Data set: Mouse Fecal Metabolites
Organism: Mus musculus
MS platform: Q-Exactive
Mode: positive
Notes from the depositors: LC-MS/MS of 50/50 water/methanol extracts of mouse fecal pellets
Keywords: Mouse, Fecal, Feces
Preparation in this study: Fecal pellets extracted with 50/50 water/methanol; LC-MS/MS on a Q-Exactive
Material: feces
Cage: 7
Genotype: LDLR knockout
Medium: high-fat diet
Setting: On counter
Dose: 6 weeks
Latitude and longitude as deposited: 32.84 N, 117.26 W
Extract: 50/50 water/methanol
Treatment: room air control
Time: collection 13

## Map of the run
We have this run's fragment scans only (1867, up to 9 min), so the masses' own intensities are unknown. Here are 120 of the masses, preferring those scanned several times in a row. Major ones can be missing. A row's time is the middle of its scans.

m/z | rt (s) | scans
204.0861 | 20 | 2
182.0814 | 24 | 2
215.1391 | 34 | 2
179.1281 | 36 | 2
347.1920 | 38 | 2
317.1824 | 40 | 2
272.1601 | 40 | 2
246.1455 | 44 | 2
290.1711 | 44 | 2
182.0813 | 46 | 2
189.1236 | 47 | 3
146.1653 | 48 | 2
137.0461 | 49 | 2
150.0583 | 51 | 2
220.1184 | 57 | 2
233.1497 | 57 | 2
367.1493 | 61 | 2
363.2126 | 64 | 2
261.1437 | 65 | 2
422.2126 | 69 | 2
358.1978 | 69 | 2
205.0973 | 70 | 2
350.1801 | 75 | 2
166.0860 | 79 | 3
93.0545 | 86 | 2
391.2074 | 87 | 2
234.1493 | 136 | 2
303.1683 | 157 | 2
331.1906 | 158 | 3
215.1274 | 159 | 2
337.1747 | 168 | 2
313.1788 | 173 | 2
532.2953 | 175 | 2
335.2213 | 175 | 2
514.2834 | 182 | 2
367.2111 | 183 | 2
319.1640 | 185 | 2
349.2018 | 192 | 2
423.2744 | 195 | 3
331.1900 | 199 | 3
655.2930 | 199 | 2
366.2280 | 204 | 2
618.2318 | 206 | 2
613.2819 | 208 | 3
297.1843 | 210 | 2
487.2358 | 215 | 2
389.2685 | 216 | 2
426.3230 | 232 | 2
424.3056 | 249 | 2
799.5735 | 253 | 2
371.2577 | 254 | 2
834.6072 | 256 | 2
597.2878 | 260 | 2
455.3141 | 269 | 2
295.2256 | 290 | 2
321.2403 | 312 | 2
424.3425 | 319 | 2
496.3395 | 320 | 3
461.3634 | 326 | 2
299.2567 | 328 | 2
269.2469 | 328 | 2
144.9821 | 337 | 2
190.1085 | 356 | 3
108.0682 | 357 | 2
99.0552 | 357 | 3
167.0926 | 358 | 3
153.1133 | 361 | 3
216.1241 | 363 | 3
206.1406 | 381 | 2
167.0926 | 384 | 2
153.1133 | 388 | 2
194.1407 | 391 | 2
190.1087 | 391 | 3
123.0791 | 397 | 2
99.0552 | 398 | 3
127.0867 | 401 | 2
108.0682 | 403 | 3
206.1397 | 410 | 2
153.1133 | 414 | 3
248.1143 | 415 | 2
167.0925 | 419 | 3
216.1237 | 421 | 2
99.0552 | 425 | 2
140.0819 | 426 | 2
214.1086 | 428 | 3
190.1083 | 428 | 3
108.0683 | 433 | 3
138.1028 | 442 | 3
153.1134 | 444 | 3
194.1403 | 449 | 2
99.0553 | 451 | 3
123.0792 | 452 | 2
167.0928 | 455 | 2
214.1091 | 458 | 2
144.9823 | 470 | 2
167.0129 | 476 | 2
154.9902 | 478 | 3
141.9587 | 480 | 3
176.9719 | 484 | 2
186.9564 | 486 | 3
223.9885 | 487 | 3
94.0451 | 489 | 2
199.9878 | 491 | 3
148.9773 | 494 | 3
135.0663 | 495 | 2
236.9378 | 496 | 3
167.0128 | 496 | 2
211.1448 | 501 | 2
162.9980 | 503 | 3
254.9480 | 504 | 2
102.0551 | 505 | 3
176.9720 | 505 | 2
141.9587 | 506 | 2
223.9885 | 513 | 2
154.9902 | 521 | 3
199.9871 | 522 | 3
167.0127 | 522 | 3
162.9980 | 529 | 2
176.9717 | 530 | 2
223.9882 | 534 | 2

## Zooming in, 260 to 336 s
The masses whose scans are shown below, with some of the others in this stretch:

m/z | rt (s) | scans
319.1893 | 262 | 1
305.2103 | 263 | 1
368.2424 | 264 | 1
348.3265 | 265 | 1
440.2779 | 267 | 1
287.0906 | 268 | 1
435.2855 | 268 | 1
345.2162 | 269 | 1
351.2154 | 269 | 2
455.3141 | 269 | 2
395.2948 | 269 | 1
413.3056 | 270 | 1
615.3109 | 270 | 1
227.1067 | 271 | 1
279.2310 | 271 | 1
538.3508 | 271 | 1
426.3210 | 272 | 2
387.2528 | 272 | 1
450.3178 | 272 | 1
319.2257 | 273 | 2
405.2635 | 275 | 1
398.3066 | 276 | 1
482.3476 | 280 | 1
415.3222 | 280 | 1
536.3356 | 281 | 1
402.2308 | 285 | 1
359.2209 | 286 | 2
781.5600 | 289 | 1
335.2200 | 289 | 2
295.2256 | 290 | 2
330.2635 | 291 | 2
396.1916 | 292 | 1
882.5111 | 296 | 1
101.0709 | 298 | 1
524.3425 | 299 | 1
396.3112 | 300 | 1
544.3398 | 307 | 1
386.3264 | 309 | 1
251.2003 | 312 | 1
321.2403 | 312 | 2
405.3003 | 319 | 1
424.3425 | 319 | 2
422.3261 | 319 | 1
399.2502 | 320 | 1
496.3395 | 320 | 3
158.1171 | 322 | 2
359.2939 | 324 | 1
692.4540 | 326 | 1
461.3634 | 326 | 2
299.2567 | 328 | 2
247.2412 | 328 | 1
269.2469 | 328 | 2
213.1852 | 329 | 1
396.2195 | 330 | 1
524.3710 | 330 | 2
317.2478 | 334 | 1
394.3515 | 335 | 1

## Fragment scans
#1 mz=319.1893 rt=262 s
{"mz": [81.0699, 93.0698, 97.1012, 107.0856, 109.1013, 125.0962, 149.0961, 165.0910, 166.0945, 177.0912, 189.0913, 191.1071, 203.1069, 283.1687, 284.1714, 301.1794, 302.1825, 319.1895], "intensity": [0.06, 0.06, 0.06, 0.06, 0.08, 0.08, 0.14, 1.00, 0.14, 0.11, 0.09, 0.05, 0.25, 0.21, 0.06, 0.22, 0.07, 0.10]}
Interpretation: Composition C19H27O4+; not identified further. (p = 1.00).
Fragment ions: m/z 81.0699 C6H9+ | m/z 93.0698 C7H9+ | m/z 97.1012 C7H13+ | m/z 107.0856 C8H11+ | m/z 109.1013 C8H13+ | m/z 125.0962 C8H13O+ | m/z 149.0961 C10H13O+ | m/z 165.0910 C10H13O2+ | m/z 177.0912 C11H13O2+ | m/z 189.0913 C12H13O2+ | m/z 191.1071 C12H15O2+ | m/z 203.1069 C13H15O2+ | m/z 283.1687 C19H23O2+ | m/z 301.1794 C19H25O3+ | m/z 319.1895 C19H27O4+ precursor

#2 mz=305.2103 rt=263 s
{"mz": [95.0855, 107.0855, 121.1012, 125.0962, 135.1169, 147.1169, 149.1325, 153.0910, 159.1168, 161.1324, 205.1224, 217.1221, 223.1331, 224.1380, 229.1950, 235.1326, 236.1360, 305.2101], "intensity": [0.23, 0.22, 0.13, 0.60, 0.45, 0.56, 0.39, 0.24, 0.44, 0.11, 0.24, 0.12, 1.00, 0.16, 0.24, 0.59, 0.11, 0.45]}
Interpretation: Composition C19H29O3+; not identified further. (p = 1.00).
Fragment ions: m/z 95.0855 C7H11+ | m/z 107.0855 C8H11+ | m/z 121.1012 C9H13+ | m/z 125.0962 C8H13O+ | m/z 135.1169 C10H15+ | m/z 147.1169 C11H15+ | m/z 149.1325 C11H17+ | m/z 153.0910 C9H13O2+ | m/z 159.1168 C12H15+ | m/z 161.1324 C12H17+ | m/z 205.1224 C13H17O2+ | m/z 217.1221 C14H17O2+ | m/z 223.1331 C13H19O3+ | m/z 229.1950 C17H25+ | m/z 235.1326 C14H19O3+ | m/z 305.2101 C19H29O3+ precursor

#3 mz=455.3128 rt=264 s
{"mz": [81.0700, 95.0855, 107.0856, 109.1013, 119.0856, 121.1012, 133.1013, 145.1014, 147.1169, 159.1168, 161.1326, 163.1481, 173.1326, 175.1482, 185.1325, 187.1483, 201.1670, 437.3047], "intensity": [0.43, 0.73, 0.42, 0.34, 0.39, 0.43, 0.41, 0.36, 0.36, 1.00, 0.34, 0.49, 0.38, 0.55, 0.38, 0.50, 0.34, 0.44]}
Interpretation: Level 3: related to the [M+H-H2O]+ ion of Asiatic Acid, CC1CCC2(C(=O)O)CCC3(C)C(=CCC4C5(C)CC(O)C(O)C(C)(CO)C5CCC43C)C2C1C, with -CH4 (-16.0313 Da). That gives C29H43O4+. Treat the relationship as a lead only.
Fragment ions: m/z 81.0700 C6H9+ | m/z 95.0855 C7H11+ | m/z 107.0856 C8H11+ | m/z 109.1013 C8H13+ | m/z 119.0856 C9H11+ | m/z 121.1012 C9H13+ | m/z 133.1013 C10H13+ | m/z 145.1014 C11H13+ | m/z 147.1169 C11H15+ | m/z 159.1168 C12H15+ | m/z 161.1326 C12H17+ | m/z 163.1481 C12H19+ | m/z 173.1326 C13H17+ | m/z 175.1482 C13H19+ | m/z 185.1325 C14H17+ | m/z 187.1483 C14H19+ | m/z 437.3047 C29H41O3+

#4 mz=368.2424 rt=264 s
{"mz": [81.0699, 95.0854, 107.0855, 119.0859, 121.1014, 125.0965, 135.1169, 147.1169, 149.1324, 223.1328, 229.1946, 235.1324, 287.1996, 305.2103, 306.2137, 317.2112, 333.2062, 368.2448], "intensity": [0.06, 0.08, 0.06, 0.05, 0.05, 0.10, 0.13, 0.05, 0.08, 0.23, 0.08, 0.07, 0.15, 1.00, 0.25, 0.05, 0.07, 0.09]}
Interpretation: Likely formula C20H30O5 ([M+NH4]+, ion C20H34NO5+). (p = 0.98).
Fragment ions: m/z 81.0699 C6H9+ | m/z 95.0854 C7H11+ | m/z 107.0855 C8H11+ | m/z 119.0859 C9H11+ | m/z 121.1014 C9H13+ | m/z 125.0965 C8H13O+ | m/z 135.1169 C10H15+ | m/z 147.1169 C11H15+ | m/z 149.1324 C11H17+ | m/z 223.1328 C13H19O3+ | m/z 229.1946 C17H25+ | m/z 235.1324 C14H19O3+ | m/z 287.1996 C19H27O2+ | m/z 305.2103 C19H29O3+ | m/z 333.2062 C20H29O4+ | m/z 368.2448 C20H34NO5+ precursor

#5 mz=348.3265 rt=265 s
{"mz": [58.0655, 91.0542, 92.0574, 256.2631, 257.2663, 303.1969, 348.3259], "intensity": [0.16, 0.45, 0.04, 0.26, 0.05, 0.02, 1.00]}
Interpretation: Likely formula C23H42NO ([M]+, ion C23H42NO+). (p = 0.94). Class: Benzene and substituted derivatives.
Fragment ions: m/z 58.0655 C3H8N+ | m/z 91.0542 C7H7+ | m/z 256.2631 C16H34NO+ | m/z 348.3259 C23H42NO+ precursor
Candidates for C23H42NO [M]+, with the chance of each: 18% C[N+](C)(CCCCCCCCCCCCCCO)Cc1ccccc1 (in silico) | 82% other

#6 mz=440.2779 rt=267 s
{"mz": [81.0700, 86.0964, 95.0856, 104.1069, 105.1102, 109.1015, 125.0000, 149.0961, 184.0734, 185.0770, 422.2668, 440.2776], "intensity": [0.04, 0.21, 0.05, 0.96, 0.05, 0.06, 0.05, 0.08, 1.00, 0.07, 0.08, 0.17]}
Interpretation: Level 3: LPC 12:0 | C20H42NO7P | [M+H]+.
Fragment ions: m/z 81.0700 C6H9+ | m/z 86.0964 C5H12N+ | m/z 95.0856 C7H11+ | m/z 104.1069 C5H14NO+ | m/z 109.1015 C8H13+ | m/z 125.0000 C2H6O4P+ | m/z 149.0961 C10H13O+ | m/z 184.0734 C5H15NO4P+ | m/z 422.2668 C20H41NO6P+ | m/z 440.2776 C20H43NO7P+ precursor

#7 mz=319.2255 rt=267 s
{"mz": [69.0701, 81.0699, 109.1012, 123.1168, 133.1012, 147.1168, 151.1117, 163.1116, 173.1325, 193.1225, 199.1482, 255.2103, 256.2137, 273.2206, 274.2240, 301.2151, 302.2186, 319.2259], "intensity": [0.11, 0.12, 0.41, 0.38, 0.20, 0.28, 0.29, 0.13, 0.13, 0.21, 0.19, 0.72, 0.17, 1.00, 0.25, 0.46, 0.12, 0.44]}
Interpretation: Composition C20H31O3+; not identified further. (p = 1.00). Class: Prenol lipids.
Fragment ions: m/z 69.0701 C5H9+ | m/z 81.0699 C6H9+ | m/z 109.1012 C8H13+ | m/z 123.1168 C9H15+ | m/z 133.1012 C10H13+ | m/z 147.1168 C11H15+ | m/z 151.1117 C10H15O+ | m/z 163.1116 C11H15O+ | m/z 173.1325 C13H17+ | m/z 193.1225 C12H17O2+ | m/z 199.1482 C15H19+ | m/z 255.2103 C19H27+ | m/z 273.2206 C19H29O+ | m/z 301.2151 C20H29O2+ | m/z 319.2259 C20H31O3+ precursor

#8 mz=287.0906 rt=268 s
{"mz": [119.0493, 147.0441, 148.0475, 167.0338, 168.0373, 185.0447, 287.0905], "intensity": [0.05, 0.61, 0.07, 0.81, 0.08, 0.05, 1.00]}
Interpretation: Neutral formula C16H14O5 ([M+H]+); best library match Sakuranetin, SMILES COc1cc(O)c2c(c1)OC(c1ccc(O)cc1)CC2=O.
Fragment ions: m/z 119.0493 C8H7O+ | m/z 147.0441 C9H7O2+ | m/z 167.0338 C8H7O4+ | m/z 287.0905 C16H15O5+ precursor

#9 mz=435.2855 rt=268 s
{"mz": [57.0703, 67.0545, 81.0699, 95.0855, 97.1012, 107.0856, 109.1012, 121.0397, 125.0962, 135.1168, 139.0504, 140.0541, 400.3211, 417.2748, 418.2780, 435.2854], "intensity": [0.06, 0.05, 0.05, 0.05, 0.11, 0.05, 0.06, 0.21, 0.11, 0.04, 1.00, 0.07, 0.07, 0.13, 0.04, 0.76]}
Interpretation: Likely formula C24H38N2O5 ([M+H]+, ion C24H39N2O5+). (p = 0.91).
Fragment ions: m/z 57.0703 C4H9+ | m/z 67.0545 C5H7+ | m/z 81.0699 C6H9+ | m/z 95.0855 C7H11+ | m/z 97.1012 C7H13+ | m/z 107.0856 C8H11+ | m/z 109.1012 C8H13+ | m/z 121.0397 C6H5N2O+ | m/z 125.0962 C8H13O+ | m/z 135.1168 C10H15+ | m/z 139.0504 C6H7N2O2+ | m/z 417.2748 C24H37N2O4+ | m/z 435.2854 C24H39N2O5+ precursor

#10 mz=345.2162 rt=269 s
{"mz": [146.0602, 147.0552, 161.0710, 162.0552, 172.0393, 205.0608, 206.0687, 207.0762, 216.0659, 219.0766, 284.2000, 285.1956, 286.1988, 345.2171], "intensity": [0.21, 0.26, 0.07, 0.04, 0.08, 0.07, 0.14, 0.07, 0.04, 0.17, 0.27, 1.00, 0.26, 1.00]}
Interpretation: Likely formula C20H28N2O3 ([M+H]+, ion C20H29N2O3+). (p = 0.86).
Fragment ions: m/z 146.0602 C9H8NO+ | m/z 147.0552 C8H7N2O+ | m/z 161.0710 C9H9N2O+ | m/z 162.0552 C9H8NO2+ | m/z 172.0393 C10H6NO2+ | m/z 205.0608 C10H9N2O3+ | m/z 206.0687 C10H10N2O3+• | m/z 207.0762 C10H11N2O3+ | m/z 216.0659 C12H10NO3+ | m/z 219.0766 C11H11N2O3+ | m/z 284.2000 C19H26NO+ | m/z 285.1956 C18H25N2O+ | m/z 345.2171 C20H29N2O3+ precursor

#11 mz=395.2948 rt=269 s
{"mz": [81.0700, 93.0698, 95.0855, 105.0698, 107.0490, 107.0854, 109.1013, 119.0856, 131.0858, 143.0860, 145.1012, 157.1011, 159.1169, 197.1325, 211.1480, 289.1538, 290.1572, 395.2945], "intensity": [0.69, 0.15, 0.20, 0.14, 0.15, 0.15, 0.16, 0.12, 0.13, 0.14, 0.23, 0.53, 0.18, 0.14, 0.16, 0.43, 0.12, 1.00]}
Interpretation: Composition C27H39O2+; not identified further. (p = 0.97). Class: Steroids and steroid derivatives.
Fragment ions: m/z 81.0700 C6H9+ | m/z 93.0698 C7H9+ | m/z 95.0855 C7H11+ | m/z 105.0698 C8H9+ | m/z 107.0490 C7H7O+ | m/z 107.0854 C8H11+ | m/z 109.1013 C8H13+ | m/z 119.0856 C9H11+ | m/z 131.0858 C10H11+ | m/z 143.0860 C11H11+ | m/z 145.1012 C11H13+ | m/z 157.1011 C12H13+ | m/z 159.1169 C12H15+ | m/z 197.1325 C15H17+ | m/z 211.1480 C16H19+ | m/z 395.2945 C27H39O2+ precursor
Candidates for C27H40O3 [M+H-H2O]+, with the chance of each: 14% Calcipotriol, C=C1C(=CC=C2CCCC3(C)C2CCC3C(C)C=CC(O)C2CC2)CC(O)CC1O | 86% other

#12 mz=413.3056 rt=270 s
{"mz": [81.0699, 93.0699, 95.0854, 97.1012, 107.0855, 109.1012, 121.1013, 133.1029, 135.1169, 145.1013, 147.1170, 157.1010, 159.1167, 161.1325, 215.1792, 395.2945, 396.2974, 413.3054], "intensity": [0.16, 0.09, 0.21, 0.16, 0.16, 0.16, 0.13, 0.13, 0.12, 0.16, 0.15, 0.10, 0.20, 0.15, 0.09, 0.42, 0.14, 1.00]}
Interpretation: Composition C27H41O3+; not identified further. (p = 1.00).
Fragment ions: m/z 81.0699 C6H9+ | m/z 93.0699 C7H9+ | m/z 95.0854 C7H11+ | m/z 97.1012 C7H13+ | m/z 107.0855 C8H11+ | m/z 109.1012 C8H13+ | m/z 121.1013 C9H13+ | m/z 135.1169 C10H15+ | m/z 145.1013 C11H13+ | m/z 147.1170 C11H15+ | m/z 157.1010 C12H13+ | m/z 159.1167 C12H15+ | m/z 161.1325 C12H17+ | m/z 215.1792 C16H23+ | m/z 395.2945 C27H39O2+ | m/z 413.3054 C27H41O3+ precursor

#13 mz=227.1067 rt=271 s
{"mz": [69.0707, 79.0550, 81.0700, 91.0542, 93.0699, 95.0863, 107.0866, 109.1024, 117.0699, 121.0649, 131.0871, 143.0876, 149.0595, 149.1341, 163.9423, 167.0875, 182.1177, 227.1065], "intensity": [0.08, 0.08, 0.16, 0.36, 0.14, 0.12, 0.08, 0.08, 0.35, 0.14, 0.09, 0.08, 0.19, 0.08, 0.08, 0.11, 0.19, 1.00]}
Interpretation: Composition C15H15O2+; not identified further. (p = 1.00).
Fragment ions: m/z 69.0707 C5H9+ | m/z 79.0550 C6H7+ | m/z 81.0700 C6H9+ | m/z 91.0542 C7H7+ | m/z 93.0699 C7H9+ | m/z 95.0863 C7H11+ | m/z 107.0866 C8H11+ | m/z 117.0699 C9H9+ | m/z 121.0649 C8H9O+ | m/z 149.0595 C9H9O2+ | m/z 227.1065 C15H15O2+ precursor
Candidates for C15H14O2 [M+H]+, with the chance of each: 27% Pinosylvin methyl ether, COc1cc(O)cc(C=Cc2ccccc2)c1 | 73% other

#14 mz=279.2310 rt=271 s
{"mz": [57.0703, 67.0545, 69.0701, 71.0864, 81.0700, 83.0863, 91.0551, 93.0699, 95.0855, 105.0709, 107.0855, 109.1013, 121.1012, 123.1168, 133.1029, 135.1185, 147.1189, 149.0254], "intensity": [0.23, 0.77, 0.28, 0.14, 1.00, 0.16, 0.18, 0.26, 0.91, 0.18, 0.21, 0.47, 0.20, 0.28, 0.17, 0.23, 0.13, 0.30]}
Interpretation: Composition C18H31O2+; not identified further. (p = 1.00).
Fragment ions: m/z 57.0703 C4H9+ | m/z 67.0545 C5H7+ | m/z 69.0701 C5H9+ | m/z 71.0864 C5H11+ | m/z 81.0700 C6H9+ | m/z 83.0863 C6H11+ | m/z 91.0551 C7H7+ | m/z 93.0699 C7H9+ | m/z 95.0855 C7H11+ | m/z 105.0709 C8H9+ | m/z 107.0855 C8H11+ | m/z 109.1013 C8H13+ | m/z 121.1012 C9H13+ | m/z 123.1168 C9H15+

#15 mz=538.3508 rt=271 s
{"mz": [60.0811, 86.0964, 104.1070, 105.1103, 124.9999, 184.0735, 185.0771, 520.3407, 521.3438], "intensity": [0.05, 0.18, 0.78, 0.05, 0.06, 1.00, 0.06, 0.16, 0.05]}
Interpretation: [M+H]+ of LPC 18:1;O, C26H52NO8P. (p = 0.91).
Fragment ions: m/z 60.0811 C3H10N+ | m/z 86.0964 C5H12N+ | m/z 104.1070 C5H14NO+ | m/z 124.9999 C2H6O4P+ | m/z 184.0735 C5H15NO4P+ | m/z 520.3407 C26H51NO7P+

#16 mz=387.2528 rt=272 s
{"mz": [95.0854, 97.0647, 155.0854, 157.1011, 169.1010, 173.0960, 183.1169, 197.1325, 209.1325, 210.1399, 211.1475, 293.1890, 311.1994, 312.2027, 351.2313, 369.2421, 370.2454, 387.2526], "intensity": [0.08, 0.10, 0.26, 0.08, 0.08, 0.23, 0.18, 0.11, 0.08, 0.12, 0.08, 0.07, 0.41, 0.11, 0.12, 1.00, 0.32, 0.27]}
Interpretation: Composition C24H35O4+; not identified further. (p = 1.00).
Fragment ions: m/z 95.0854 C7H11+ | m/z 97.0647 C6H9O+ | m/z 155.0854 C12H11+ | m/z 157.1011 C12H13+ | m/z 169.1010 C13H13+ | m/z 173.0960 C12H13O+ | m/z 183.1169 C14H15+ | m/z 197.1325 C15H17+ | m/z 209.1325 C16H17+ | m/z 210.1399 C16H18+• | m/z 211.1475 C16H19+ | m/z 293.1890 C21H25O+ | m/z 311.1994 C21H27O2+ | m/z 351.2313 C24H31O2+ | m/z 369.2421 C24H33O3+ | m/z 387.2526 C24H35O4+ precursor
Candidates, with the chance of each: 30% 12alpha-hydroxy-3-oxochola-4,6-dien-24-oate, CC(CCC(=O)O)C1CCC2C3C=CC4=CC(=O)CCC4(C)C3CC(O)C12C as [M+H]+ | 5% 7alpha,12alpha-dihydroxy-3-oxochol-4-en-24-oate, CC(CCC(=O)O)C1CCC2C3C(O)CC4=CC(=O)CCC4(C)C3CC(O)C12C as [M+H-H2O]+ | 65% other

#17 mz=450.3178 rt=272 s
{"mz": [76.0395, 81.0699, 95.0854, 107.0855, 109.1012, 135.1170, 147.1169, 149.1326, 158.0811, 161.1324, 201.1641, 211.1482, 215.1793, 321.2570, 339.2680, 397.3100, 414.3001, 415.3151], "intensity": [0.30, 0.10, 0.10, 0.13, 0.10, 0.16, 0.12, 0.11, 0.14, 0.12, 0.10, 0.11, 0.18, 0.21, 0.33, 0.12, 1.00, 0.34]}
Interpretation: Level 2: Glycoursodeoxycholic acid | C26H43NO5 | [M+H]+ | CC(CCC(=O)NCC(=O)O)C1CCC2C3C(O)CC4CC(O)CCC4(C)C3CCC12C The isomer glycodeoxycholic acid (CC(CCC(=O)NCC(=O)O)C1CCC2C3CCC4CC(O)CCC4(C)C3CC(O)C12C) fits about as well.
Fragment ions: m/z 76.0395 C2H6NO2+ | m/z 81.0699 C6H9+ | m/z 95.0854 C7H11+ | m/z 107.0855 C8H11+ | m/z 109.1012 C8H13+ | m/z 135.1170 C10H15+ | m/z 147.1169 C11H15+ | m/z 149.1326 C11H17+ | m/z 158.0811 C7H12NO3+ | m/z 161.1324 C12H17+ | m/z 201.1641 C15H21+ | m/z 211.1482 C16H19+ | m/z 215.1793 C16H23+ | m/z 321.2570 C24H33+ | m/z 339.2680 C24H35O+ | m/z 414.3001 C26H40NO3+

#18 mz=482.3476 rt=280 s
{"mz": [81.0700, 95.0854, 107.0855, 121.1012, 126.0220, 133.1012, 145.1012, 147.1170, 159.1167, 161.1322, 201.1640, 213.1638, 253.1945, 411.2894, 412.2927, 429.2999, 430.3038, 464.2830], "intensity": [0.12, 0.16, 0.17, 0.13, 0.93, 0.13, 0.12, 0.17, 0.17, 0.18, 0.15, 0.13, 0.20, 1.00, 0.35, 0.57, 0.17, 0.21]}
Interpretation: Likely formula C27H44O6 ([M+NH4]+, ion C27H48NO6+). (p = 0.96). Class: Steroids and steroid derivatives.
Fragment ions: m/z 81.0700 C6H9+ | m/z 95.0854 C7H11+ | m/z 107.0855 C8H11+ | m/z 121.1012 C9H13+ | m/z 133.1012 C10H13+ | m/z 145.1012 C11H13+ | m/z 147.1170 C11H15+ | m/z 159.1167 C12H15+ | m/z 161.1322 C12H17+ | m/z 201.1640 C15H21+ | m/z 213.1638 C16H21+ | m/z 253.1945 C19H25+ | m/z 411.2894 C27H39O3+ | m/z 429.2999 C27H41O4+

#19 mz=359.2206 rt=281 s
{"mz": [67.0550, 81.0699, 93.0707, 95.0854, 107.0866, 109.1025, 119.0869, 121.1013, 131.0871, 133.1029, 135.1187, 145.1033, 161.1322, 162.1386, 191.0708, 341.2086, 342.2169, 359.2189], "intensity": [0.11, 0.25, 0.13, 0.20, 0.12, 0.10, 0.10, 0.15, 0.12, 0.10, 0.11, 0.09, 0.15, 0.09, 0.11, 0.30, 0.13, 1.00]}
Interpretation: Composition C20H32NaO4+; not identified further. (p = 1.00).
Fragment ions: m/z 67.0550 C5H7+ | m/z 81.0699 C6H9+ | m/z 93.0707 C7H9+ | m/z 95.0854 C7H11+ | m/z 107.0866 C8H11+ | m/z 121.1013 C9H13+ | m/z 161.1322 C12H17+ | m/z 191.0708 C11H11O3+ | m/z 341.2086 C20H30NaO3+ | m/z 342.2169 C20H31NaO3+• | m/z 359.2189 C20H32NaO4+ precursor
Candidates for C20H32O4 [M+Na]+, with the chance of each: 20% PGB1, CCCCCC(O)C=CC1=C(CCCCCCC(=O)O)C(=O)CC1 | 80% other

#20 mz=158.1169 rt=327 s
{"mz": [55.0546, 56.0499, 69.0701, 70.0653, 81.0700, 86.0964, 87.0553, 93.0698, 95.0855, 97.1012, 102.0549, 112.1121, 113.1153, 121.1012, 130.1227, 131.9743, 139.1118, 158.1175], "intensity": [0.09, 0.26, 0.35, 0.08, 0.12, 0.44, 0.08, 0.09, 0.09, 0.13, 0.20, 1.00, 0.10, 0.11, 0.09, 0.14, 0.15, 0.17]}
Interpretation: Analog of 4S-Hydroxy-2E-nonenal (CCCCCC(O)C=CC=O); mass difference +0.9952, +N -CH. So [M+H]+ of C8H15NO2. The formula is firmer than the structure.
Fragment ions: m/z 55.0546 C4H7+ | m/z 56.0499 C3H6N+ | m/z 69.0701 C5H9+ | m/z 70.0653 C4H8N+ | m/z 81.0700 C6H9+ | m/z 86.0964 C5H12N+ | m/z 93.0698 C7H9+ | m/z 95.0855 C7H11+ | m/z 97.1012 C7H13+ | m/z 102.0549 C4H8NO2+ | m/z 112.1121 C7H14N+ | m/z 130.1227 C7H16NO+ | m/z 158.1175 C8H16NO2+ precursor

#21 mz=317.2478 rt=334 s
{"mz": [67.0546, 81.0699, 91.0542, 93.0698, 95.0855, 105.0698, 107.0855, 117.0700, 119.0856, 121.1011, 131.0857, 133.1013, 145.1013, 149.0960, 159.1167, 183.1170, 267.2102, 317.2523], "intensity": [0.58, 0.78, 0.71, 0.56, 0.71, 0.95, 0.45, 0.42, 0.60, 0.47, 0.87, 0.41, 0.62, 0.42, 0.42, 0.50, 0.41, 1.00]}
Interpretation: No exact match. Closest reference: FA 20:4;O ([M+H-H2O]+ 303.2319), shifted by +14.0157 (+CH2). Ion formula C21H33O2+. Most simply one more CH2 (methylated form or homolog), position undetermined.
Fragment ions: m/z 67.0546 C5H7+ | m/z 81.0699 C6H9+ | m/z 91.0542 C7H7+ | m/z 93.0698 C7H9+ | m/z 95.0855 C7H11+ | m/z 105.0698 C8H9+ | m/z 107.0855 C8H11+ | m/z 117.0700 C9H9+ | m/z 119.0856 C9H11+ | m/z 121.1011 C9H13+ | m/z 131.0857 C10H11+ | m/z 133.1013 C10H13+ | m/z 145.1013 C11H13+ | m/z 149.0960 C10H13O+ | m/z 159.1167 C12H15+ | m/z 267.2102 C20H27+

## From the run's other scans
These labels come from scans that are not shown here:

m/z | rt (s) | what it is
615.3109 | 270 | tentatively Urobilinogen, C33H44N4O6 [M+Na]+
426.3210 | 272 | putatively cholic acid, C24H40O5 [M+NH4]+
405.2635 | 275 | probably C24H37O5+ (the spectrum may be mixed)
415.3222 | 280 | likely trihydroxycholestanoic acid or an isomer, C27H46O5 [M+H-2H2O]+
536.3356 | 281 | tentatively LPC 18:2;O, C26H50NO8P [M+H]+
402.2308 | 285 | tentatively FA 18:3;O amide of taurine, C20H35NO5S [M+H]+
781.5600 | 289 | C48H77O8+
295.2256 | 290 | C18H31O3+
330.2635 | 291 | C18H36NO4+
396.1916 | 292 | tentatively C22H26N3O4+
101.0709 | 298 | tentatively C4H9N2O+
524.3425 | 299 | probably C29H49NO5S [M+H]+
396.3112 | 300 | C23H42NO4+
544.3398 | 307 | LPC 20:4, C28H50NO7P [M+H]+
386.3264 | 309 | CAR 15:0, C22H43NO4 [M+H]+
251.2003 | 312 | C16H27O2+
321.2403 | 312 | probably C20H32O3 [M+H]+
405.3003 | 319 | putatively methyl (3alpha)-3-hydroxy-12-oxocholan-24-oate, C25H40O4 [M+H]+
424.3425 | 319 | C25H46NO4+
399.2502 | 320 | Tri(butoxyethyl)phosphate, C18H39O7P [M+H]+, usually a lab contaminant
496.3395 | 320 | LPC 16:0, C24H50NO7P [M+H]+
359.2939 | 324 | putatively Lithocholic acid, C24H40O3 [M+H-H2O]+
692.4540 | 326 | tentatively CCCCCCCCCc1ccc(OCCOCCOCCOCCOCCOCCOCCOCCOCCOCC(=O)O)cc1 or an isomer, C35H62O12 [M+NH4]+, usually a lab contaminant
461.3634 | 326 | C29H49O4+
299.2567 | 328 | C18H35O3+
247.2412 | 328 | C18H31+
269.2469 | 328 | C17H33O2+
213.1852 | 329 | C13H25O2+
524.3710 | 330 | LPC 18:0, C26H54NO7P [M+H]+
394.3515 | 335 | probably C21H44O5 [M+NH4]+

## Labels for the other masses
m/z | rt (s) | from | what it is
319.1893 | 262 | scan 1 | C19H27O4+
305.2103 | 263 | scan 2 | C19H29O3+
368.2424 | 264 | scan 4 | probably C20H30O5 [M+NH4]+
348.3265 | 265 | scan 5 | probably C23H42NO [M]+
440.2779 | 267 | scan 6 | LPC 12:0, C20H42NO7P [M+H]+
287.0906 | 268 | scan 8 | putatively Sakuranetin, C16H14O5 [M+H]+
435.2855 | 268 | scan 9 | probably C24H38N2O5 [M+H]+
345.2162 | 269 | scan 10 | probably C20H28N2O3 [M+H]+
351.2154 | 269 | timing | probably [M+H]+ of the molecule that gives 368.2424 (C20H30O5)
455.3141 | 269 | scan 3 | C29H43O4+
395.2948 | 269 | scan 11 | C27H39O2+
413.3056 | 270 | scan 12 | C27H41O3+
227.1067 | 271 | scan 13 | C15H15O2+
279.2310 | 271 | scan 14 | C18H31O2+
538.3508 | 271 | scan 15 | LPC 18:1;O, C26H52NO8P [M+H]+
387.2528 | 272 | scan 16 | C24H35O4+
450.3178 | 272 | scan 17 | putatively Glycoursodeoxycholic acid or an isomer, C26H43NO5 [M+H]+
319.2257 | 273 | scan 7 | C20H31O3+
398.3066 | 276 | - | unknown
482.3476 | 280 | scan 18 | probably C27H44O6 [M+NH4]+
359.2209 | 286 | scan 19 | C20H32NaO4+
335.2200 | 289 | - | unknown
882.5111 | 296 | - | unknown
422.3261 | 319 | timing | probably [M+NH4]+ of the molecule that gives 405.3003 (C25H40O4)
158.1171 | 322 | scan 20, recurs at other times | probably C8H15NO2 [M+H]+ (perhaps background, or a peak's tail)
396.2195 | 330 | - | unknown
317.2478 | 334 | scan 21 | C21H33O2+

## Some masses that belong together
- At 264 s, 2 masses probably come from one molecule, C20H30O5: 368.2424 [M+NH4]+ and 351.2154 [M+H]+.
- At 319 s, 2 masses probably come from one molecule, putatively methyl (3alpha)-3-hydroxy-12-oxocholan-24-oate (C25H40O4): 405.3003 [M+H]+ and 422.3261 [M+NH4]+.